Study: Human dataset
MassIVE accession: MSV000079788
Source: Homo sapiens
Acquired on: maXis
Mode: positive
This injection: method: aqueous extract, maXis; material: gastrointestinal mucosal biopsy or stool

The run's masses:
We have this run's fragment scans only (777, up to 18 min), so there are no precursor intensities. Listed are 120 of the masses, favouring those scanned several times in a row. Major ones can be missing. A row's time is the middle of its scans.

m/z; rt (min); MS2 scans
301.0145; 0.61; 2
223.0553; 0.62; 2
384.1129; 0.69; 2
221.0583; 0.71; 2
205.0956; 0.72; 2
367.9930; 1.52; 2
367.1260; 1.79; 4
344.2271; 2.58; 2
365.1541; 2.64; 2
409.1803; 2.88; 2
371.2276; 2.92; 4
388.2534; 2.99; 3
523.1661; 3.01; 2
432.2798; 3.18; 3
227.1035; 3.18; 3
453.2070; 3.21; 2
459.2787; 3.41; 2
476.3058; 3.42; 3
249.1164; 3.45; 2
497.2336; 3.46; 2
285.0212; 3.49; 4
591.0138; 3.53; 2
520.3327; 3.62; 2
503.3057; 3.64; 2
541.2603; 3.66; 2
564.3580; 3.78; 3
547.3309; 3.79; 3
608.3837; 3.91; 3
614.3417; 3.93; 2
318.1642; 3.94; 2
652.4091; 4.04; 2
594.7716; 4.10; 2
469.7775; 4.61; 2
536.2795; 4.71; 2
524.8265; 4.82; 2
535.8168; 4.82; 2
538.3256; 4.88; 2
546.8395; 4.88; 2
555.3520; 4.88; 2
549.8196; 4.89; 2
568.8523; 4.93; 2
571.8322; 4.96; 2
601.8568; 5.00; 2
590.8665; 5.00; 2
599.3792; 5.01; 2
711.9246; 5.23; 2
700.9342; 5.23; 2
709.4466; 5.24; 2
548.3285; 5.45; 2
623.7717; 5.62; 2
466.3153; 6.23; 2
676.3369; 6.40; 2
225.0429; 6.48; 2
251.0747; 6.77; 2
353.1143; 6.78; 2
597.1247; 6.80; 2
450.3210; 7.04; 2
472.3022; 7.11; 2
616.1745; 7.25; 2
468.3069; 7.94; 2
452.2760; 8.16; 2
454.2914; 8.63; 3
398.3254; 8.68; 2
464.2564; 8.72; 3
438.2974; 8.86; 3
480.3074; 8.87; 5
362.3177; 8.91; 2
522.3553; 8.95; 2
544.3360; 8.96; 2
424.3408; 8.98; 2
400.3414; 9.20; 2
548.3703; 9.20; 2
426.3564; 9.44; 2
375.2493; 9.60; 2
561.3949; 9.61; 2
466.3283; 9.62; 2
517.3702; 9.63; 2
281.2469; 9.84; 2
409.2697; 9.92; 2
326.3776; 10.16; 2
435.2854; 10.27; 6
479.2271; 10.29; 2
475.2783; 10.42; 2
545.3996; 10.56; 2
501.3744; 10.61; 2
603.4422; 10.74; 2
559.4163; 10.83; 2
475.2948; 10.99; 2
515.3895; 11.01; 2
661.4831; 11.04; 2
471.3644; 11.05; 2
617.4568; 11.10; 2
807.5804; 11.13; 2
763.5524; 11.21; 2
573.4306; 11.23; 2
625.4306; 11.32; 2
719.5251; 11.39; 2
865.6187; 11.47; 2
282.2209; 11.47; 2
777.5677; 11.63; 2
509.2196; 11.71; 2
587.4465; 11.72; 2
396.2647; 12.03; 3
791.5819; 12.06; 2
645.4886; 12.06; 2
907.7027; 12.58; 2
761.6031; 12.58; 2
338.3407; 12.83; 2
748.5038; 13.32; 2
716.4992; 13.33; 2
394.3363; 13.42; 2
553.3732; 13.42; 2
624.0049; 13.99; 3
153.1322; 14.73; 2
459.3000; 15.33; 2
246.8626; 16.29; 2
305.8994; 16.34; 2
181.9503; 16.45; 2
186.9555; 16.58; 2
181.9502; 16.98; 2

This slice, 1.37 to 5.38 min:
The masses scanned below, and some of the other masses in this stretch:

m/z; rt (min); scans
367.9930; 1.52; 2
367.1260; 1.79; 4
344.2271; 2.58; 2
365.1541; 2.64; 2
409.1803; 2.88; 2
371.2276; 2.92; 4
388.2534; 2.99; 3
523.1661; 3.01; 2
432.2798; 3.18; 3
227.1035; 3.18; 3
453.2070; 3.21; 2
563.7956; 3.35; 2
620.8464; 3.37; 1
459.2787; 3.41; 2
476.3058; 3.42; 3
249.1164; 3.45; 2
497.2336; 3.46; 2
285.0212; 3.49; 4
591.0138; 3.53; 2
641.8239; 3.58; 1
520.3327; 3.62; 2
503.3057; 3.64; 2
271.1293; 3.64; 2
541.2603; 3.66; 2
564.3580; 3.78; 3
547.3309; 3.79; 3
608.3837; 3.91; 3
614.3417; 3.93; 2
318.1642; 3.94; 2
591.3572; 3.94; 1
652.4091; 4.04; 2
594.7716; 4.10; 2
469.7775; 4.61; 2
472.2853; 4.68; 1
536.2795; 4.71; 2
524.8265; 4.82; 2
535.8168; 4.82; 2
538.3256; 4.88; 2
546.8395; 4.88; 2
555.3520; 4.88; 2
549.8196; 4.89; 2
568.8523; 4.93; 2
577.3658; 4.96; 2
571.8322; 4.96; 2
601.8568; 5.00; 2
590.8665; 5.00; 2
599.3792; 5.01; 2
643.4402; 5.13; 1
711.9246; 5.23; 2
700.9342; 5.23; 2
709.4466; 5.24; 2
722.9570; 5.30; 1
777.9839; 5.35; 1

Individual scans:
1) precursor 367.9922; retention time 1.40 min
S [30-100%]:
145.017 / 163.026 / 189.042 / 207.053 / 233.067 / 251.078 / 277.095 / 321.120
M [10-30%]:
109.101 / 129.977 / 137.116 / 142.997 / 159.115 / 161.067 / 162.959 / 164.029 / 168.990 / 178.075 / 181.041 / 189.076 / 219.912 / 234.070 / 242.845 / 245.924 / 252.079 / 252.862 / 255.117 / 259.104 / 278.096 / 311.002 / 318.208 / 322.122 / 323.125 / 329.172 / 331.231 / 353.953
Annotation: Fragments with one fitting formula: 142.997 C5H3O5+, 109.101 C8H13+.

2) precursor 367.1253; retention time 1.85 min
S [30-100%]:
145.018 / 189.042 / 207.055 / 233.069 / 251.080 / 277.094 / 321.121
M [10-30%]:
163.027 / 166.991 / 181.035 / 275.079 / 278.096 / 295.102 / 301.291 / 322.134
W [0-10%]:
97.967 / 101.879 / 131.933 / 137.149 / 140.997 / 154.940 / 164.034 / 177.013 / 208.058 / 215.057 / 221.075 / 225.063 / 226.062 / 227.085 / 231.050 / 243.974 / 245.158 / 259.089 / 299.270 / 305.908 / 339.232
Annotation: Ranked ion formulas (unconfirmed): C18H18F3N2O3+, score 0.35. Precursor loses CH2O2 to 321.121.

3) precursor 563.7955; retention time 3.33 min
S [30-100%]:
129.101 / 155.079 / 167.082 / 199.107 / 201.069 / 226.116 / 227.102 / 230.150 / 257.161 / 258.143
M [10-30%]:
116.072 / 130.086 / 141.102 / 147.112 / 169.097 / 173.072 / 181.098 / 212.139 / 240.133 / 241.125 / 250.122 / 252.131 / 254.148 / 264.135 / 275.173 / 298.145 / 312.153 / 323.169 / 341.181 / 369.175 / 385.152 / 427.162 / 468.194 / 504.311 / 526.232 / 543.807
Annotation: Fragments with one fitting formula: 116.072 C5H10NO2+.

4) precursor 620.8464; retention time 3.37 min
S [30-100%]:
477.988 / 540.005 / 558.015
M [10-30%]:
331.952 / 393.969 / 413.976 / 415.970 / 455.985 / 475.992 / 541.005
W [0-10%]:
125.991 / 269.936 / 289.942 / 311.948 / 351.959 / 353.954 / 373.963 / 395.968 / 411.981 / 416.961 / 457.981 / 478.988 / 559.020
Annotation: Likely inorganic or metal-containing ion. Estimated probability 0.80.

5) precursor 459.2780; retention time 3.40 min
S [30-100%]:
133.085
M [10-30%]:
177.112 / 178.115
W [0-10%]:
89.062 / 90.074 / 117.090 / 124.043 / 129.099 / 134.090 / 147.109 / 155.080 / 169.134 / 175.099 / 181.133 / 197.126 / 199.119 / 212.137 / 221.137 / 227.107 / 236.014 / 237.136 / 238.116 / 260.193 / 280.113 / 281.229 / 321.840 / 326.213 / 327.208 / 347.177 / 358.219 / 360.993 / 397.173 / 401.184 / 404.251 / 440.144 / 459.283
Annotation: [M+H]+ of C20H42O11, probably decaethylene glycol, OCCOCCOCCOCCOCCOCCOCCOCCOCCOCCO. Estimated probability 0.81.
Peak assignments: 117.090 C6H13O2+ | 133.085 C6H13O3+ | 177.112 C8H17O4+ | 221.137 C10H21O5+ | 227.107 C15H15O2+ | 459.283 C20H43O11+ precursor
Candidates for C20H42O11 [M+H]+, with the chance of each: decaethylene glycol, OCCOCCOCCOCCOCCOCCOCCOCCOCCOCCO 81% | not listed 19%

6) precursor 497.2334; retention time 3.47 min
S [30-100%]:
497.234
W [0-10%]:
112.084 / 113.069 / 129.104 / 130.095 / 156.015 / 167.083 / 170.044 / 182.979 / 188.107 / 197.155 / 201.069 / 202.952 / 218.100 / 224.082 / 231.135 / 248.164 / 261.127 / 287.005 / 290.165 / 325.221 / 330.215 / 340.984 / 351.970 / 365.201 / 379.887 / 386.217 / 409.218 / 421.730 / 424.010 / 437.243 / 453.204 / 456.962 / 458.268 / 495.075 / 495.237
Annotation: Comes out with scan 5, and together they fit one molecule, C20H42O11, as [M+H]+ there and [M+K]+ here. So this ion is probably C20H42KO11+.

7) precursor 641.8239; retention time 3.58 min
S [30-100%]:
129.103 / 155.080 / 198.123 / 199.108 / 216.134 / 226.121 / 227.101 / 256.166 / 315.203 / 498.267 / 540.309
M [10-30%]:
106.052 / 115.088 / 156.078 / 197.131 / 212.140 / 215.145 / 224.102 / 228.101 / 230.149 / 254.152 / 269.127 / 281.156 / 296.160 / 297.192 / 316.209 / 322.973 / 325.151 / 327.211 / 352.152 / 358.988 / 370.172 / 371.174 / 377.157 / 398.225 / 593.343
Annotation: Fragments with one fitting formula: 129.103 C6H13N2O+.

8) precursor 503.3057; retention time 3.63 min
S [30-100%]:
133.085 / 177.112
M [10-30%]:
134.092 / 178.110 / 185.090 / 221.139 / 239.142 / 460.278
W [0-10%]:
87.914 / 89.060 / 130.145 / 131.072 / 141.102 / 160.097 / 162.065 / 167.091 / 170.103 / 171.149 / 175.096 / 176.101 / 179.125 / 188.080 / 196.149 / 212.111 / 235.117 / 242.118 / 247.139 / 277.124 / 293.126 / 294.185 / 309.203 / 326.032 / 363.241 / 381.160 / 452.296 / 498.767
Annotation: [M+H]+ of C22H46O12, probably undecaethylene glycol, OCCOCCOCCOCCOCCOCCOCCOCCOCCOCCOCCO. Estimated probability 0.85.
Peak assignments: 89.060 C4H9O2+ | 133.085 C6H13O3+ | 167.091 C6H15O5+ | 175.096 C8H15O4+ | 177.112 C8H17O4+ | 221.139 C10H21O5+ | 235.117 C10H19O6+ | 239.142 C17H19O+
Candidates for C22H46O12 [M+H]+, with the chance of each: undecaethylene glycol, OCCOCCOCCOCCOCCOCCOCCOCCOCCOCCOCCO 85% | not listed 15%

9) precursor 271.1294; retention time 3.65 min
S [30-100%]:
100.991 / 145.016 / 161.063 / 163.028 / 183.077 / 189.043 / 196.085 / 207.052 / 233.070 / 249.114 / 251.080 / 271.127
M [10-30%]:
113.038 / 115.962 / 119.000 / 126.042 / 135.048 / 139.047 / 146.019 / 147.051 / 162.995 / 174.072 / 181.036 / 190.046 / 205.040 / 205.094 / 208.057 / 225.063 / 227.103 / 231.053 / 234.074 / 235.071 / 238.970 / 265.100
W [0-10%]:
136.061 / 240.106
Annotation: Reads as calcium adduct ion (CaC9H24N2O3Na+). Estimated probability 0.55.

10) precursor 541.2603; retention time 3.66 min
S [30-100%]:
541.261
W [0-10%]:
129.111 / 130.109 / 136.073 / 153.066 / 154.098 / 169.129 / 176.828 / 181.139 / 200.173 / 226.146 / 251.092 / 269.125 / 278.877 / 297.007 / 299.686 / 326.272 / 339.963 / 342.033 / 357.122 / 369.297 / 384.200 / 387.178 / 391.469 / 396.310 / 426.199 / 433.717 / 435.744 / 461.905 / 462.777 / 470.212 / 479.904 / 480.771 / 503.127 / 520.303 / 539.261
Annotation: Comes out with scan 8, and the two masses fit one molecule, C22H46O12, as [M+H]+ there and [M+K]+ here. The ion is then C22H46KO12+.

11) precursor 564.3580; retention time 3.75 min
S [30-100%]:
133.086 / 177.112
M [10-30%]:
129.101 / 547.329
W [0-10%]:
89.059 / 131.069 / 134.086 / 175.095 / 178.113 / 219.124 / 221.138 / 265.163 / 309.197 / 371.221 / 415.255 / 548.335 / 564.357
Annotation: [M+NH4]+ of C24H50O13, probably dodecaethylene glycol, OCCOCCOCCOCCOCCOCCOCCOCCOCCOCCOCCOCCO. Estimated probability 0.79. Likely class: Organooxygen compounds.
Peak assignments: 89.059 C4H9O2+ | 131.069 C6H11O3+ | 133.086 C6H13O3+ | 175.095 C8H15O4+ | 177.112 C8H17O4+ | 219.124 C10H19O5+ | 221.138 C10H21O5+ | 265.163 C12H25O6+ | 415.255 C18H39O10+ | 547.329 C24H51O13+ (NH3 lost) | 564.357 C24H54NO13+ precursor
Candidates for C24H50O13 [M+NH4]+, with the chance of each: dodecaethylene glycol, OCCOCCOCCOCCOCCOCCOCCOCCOCCOCCOCCOCCO 79% | not listed 21%

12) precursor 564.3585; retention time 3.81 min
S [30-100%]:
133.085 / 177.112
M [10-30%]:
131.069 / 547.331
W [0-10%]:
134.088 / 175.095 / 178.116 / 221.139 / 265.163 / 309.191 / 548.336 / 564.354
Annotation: [M+NH4]+ of C24H50O13; best candidate, uncertain: dodecaethylene glycol, OCCOCCOCCOCCOCCOCCOCCOCCOCCOCCOCCOCCO. Estimated probability 0.58. Likely class: Organooxygen compounds.
Peak assignments: 131.069 C6H11O3+ | 133.085 C6H13O3+ | 175.095 C8H15O4+ | 177.112 C8H17O4+ | 221.139 C10H21O5+ | 265.163 C12H25O6+ | 309.191 C14H29O7+ | 547.331 C24H51O13+ (NH3 lost) | 564.354 C24H54NO13+ precursor
Candidates for C24H50O13 [M+NH4]+, with the chance of each: dodecaethylene glycol, OCCOCCOCCOCCOCCOCCOCCOCCOCCOCCOCCOCCO 58% | not listed 42%

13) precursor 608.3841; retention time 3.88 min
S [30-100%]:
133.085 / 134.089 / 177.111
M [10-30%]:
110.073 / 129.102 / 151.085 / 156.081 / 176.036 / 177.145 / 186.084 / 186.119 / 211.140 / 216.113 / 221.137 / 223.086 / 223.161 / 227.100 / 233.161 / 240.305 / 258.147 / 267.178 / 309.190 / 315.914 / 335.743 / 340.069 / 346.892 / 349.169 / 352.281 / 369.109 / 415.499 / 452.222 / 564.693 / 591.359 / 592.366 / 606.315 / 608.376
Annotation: Tentative composition C26H58NO14+. Estimated probability 0.87. Likely class: Organooxygen compounds.
Peak assignments: 133.085 C6H13O3+ | 156.081 C11H10N+ | 177.111 C8H17O4+ | 221.137 C10H21O5+ | 258.147 C16H20NO2+ | 267.178 C12H27O6+ | 309.190 C14H29O7+ | 340.069 C7H18NO14+ | 591.359 C26H55O14+ (NH3 lost) | 608.376 C26H58NO14+ precursor

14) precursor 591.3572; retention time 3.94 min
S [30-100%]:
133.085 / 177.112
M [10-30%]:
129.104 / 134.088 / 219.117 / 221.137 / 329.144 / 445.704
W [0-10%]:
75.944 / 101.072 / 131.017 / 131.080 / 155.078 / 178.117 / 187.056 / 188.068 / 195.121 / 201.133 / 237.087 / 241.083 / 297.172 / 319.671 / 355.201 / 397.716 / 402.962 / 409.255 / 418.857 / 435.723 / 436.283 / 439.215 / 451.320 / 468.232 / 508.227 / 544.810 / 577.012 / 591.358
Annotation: [M+H]+ of C26H54O14, probably HO-PEG13-OH, OCCOCCOCCOCCOCCOCCOCCOCCOCCOCCOCCOCCOCCO. Estimated probability 0.85. Likely class: Organooxygen compounds.
Peak assignments: 133.085 C6H13O3+ | 177.112 C8H17O4+ | 195.121 C8H19O5+ | 219.117 C17H15+ | 221.137 C10H21O5+ | 329.144 C12H25O10+ | 591.358 C26H55O14+ precursor
Candidates for C26H54O14 [M+H]+, with the chance of each: HO-PEG13-OH, OCCOCCOCCOCCOCCOCCOCCOCCOCCOCCOCCOCCOCCO 85% | not listed 15%

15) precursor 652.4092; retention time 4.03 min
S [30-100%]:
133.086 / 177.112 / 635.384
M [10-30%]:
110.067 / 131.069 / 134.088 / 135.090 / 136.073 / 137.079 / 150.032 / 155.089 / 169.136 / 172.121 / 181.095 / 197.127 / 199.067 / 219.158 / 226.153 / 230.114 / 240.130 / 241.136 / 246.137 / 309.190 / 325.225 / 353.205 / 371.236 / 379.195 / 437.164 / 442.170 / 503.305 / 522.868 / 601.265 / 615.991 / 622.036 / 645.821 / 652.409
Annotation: Tentative composition C28H62NO15+. Estimated probability 0.75.
Peak assignments: 131.069 C6H11O3+ | 133.086 C6H13O3+ | 177.112 C8H17O4+ | 219.158 C11H23O4+ | 309.190 C14H29O7+ | 503.305 C22H47O12+ | 635.384 C28H59O15+ (NH3 lost) | 652.409 C28H62NO15+ precursor

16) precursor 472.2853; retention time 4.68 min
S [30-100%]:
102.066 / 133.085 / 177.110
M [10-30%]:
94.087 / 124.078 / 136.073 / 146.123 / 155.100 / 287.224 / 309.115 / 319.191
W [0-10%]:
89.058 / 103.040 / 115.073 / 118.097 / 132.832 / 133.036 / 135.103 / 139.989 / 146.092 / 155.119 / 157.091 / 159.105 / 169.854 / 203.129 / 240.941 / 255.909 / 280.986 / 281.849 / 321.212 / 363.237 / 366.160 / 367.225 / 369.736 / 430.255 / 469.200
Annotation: Fragments with one fitting formula: 155.119 C8H15N2O+, 118.097 C4H12N3O+.

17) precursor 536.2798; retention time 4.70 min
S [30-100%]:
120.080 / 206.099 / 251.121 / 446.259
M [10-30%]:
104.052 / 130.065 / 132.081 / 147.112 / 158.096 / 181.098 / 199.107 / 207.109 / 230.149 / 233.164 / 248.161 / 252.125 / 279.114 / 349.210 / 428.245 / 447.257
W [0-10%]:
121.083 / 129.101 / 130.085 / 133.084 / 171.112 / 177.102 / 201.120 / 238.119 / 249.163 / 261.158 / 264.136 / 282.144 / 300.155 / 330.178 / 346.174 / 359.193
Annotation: Fragments with one fitting formula: 158.096 C11H12N+, 132.081 C9H10N+, 130.065 C9H8N+, 120.080 C8H10N+.

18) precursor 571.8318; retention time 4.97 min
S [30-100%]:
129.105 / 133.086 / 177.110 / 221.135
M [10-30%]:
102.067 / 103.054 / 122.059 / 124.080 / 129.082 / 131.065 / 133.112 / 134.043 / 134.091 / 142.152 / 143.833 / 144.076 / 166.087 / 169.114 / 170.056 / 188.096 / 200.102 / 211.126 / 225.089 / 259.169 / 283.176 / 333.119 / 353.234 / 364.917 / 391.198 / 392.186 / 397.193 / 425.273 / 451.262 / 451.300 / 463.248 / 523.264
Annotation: Fragments with one fitting formula: 144.076 C5H10N3O2+, 103.054 C8H7+.

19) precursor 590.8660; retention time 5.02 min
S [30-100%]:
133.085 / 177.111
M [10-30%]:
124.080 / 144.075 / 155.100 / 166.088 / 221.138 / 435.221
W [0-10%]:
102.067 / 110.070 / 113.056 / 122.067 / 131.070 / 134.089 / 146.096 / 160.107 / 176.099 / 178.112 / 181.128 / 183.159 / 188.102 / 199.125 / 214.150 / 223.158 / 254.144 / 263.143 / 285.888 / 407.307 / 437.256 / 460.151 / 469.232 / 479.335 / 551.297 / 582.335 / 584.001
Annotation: Fragments with one fitting formula: 146.096 C10H12N+, 144.075 C5H10N3O2+.

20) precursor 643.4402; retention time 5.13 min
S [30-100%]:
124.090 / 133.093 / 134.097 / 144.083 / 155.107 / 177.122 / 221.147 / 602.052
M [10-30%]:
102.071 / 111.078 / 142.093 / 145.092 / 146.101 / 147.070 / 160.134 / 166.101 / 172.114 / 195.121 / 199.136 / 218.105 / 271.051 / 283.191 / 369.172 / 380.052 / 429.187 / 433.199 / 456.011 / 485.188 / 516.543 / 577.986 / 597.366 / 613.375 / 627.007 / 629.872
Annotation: Fragments with one fitting formula: 160.134 C8H18NO2+, 155.107 C9H15O2+.

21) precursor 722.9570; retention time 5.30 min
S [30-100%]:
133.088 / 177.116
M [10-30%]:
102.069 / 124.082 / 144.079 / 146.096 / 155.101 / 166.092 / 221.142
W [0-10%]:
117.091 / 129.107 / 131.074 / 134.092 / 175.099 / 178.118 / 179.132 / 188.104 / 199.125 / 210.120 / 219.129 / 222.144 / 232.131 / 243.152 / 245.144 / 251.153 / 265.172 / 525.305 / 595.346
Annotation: Fragments with one fitting formula: 146.096 C10H12N+, 117.091 C6H13O2+.

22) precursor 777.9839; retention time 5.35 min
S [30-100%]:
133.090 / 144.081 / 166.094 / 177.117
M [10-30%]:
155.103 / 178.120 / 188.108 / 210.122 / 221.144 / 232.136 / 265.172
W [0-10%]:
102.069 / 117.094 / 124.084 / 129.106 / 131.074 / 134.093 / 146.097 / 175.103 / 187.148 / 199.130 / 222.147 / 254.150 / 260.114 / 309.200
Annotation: Fragments with one fitting formula: 146.097 C10H12N+, 144.081 C10H10N+.

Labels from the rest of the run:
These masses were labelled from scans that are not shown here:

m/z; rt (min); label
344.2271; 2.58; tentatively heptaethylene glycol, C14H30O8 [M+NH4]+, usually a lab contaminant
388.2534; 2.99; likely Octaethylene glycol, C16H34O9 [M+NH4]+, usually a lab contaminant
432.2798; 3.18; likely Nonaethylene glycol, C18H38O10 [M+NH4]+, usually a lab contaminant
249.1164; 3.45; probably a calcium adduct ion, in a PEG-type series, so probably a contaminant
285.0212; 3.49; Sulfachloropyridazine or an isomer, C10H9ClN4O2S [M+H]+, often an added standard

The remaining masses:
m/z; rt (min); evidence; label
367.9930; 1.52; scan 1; unassigned
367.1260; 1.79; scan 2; unassigned
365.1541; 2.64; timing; probably [M+K]+ of the molecule that gives 344.2271 (tentatively heptaethylene glycol), usually a lab contaminant
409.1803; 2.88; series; likely a PEG-type polymer or detergent, in a series with steps of C2H4O
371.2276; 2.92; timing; probably [M+H]+ of the molecule that gives 388.2534 (likely Octaethylene glycol), usually a lab contaminant
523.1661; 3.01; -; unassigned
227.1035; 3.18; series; likely a PEG-type polymer or detergent, in a series with steps of C2H4O
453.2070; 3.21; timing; probably [M+K]+ of the molecule that gives 432.2798 (likely Nonaethylene glycol), usually a lab contaminant
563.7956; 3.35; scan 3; unassigned
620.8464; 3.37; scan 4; probably an inorganic or metal-containing ion
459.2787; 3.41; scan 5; likely decaethylene glycol, C20H42O11 [M+H]+, usually a lab contaminant
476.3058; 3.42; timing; probably [M+NH4]+ of the molecule that gives 459.2787 (likely decaethylene glycol), usually a lab contaminant
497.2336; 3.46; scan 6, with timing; probably [M+K]+ of the molecule that gives 459.2787 (likely decaethylene glycol), usually a lab contaminant
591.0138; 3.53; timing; probably [2M+Na]+ of the molecule that gives 285.0212 (Sulfachloropyridazine or an isomer), often an added standard
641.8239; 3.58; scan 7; unassigned
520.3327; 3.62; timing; probably [M+NH4]+ of the molecule that gives 503.3057 (likely undecaethylene glycol), usually a lab contaminant
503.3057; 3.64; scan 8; likely undecaethylene glycol, C22H46O12 [M+H]+, usually a lab contaminant
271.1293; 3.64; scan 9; probably a calcium adduct ion, in a PEG-type series, so probably a contaminant
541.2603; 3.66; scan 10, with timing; probably [M+K]+ of the molecule that gives 503.3057 (likely undecaethylene glycol), usually a lab contaminant
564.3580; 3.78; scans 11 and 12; likely dodecaethylene glycol, C24H50O13 [M+NH4]+, usually a lab contaminant
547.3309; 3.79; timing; probably [M+H]+ of the molecule that gives 564.3580 (likely dodecaethylene glycol), usually a lab contaminant
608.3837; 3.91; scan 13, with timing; probably [M+NH4]+ of the molecule that gives 591.3572 (likely HO-PEG13-OH), usually a lab contaminant
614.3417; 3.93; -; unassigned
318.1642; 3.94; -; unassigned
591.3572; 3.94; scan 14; likely HO-PEG13-OH, C26H54O14 [M+H]+, usually a lab contaminant
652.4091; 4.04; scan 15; tentatively C28H62NO15+, in a PEG-type series, so probably a contaminant
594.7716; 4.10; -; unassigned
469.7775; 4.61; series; likely a PEG-type polymer or detergent, in a series with steps of C2H4O
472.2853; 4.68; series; likely a PEG-type polymer or detergent, in a series with steps of C2H4O
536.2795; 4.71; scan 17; unassigned
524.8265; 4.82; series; likely a PEG-type polymer or detergent, in a series with steps of C2H4O
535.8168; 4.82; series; likely a PEG-type polymer or detergent, in a series with steps of C2H4O
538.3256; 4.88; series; likely a PEG-type polymer or detergent, in a series with steps of C2H4O
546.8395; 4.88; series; likely a PEG-type polymer or detergent, in a series with steps of C2H4O
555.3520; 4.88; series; likely a PEG-type polymer or detergent, in a series with steps of C2H4O
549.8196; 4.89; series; likely a PEG-type polymer or detergent, in a series with steps of C2H4O
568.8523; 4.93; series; likely a PEG-type polymer or detergent, in a series with steps of C2H4O
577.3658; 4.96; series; likely a PEG-type polymer or detergent, in a series with steps of C2H4O
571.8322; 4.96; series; likely a PEG-type polymer or detergent, in a series with steps of C2H4O
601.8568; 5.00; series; likely a PEG-type polymer or detergent, in a series with steps of C2H4O
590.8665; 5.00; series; likely a PEG-type polymer or detergent, in a series with steps of C2H4O
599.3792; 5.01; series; likely a PEG-type polymer or detergent, in a series with steps of C2H4O
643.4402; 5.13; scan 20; unassigned
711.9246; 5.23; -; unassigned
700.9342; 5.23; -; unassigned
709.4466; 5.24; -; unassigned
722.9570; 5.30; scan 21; unassigned
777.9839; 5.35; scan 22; unassigned

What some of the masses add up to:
- At 2.58 min, 2 masses probably come from one molecule, tentatively heptaethylene glycol (C14H30O8), usually a lab contaminant: 344.2271 [M+NH4]+ and 365.1541 [M+K]+.
- At 2.99 min, 2 masses probably come from one molecule, likely Octaethylene glycol (C16H34O9), usually a lab contaminant: 388.2534 [M+NH4]+ and 371.2276 [M+H]+.
- At 3.18 min, 2 masses probably come from one molecule, likely Nonaethylene glycol (C18H38O10), usually a lab contaminant: 432.2798 [M+NH4]+ and 453.2070 [M+K]+.
- At 3.41 min, 3 masses probably come from one molecule, likely decaethylene glycol (C20H42O11), usually a lab contaminant: 459.2787 [M+H]+, 476.3058 [M+NH4]+ and 497.2336 [M+K]+.
- At 3.49 min, 2 masses probably come from one molecule, Sulfachloropyridazine or an isomer (C10H9ClN4O2S), often an added standard: 285.0212 [M+H]+ and 591.0138 [2M+Na]+.
- At 3.64 min, 3 masses probably come from one molecule, likely undecaethylene glycol (C22H46O12), usually a lab contaminant: 503.3057 [M+H]+, 520.3327 [M+NH4]+ and 541.2603 [M+K]+.
- At 3.78 min, 2 masses probably come from one molecule, likely dodecaethylene glycol (C24H50O13), usually a lab contaminant: 564.3580 [M+NH4]+ and 547.3309 [M+H]+.
- At 3.94 min, 2 masses probably come from one molecule, likely HO-PEG13-OH (C26H54O14), usually a lab contaminant: 591.3572 [M+H]+ and 608.3837 [M+NH4]+.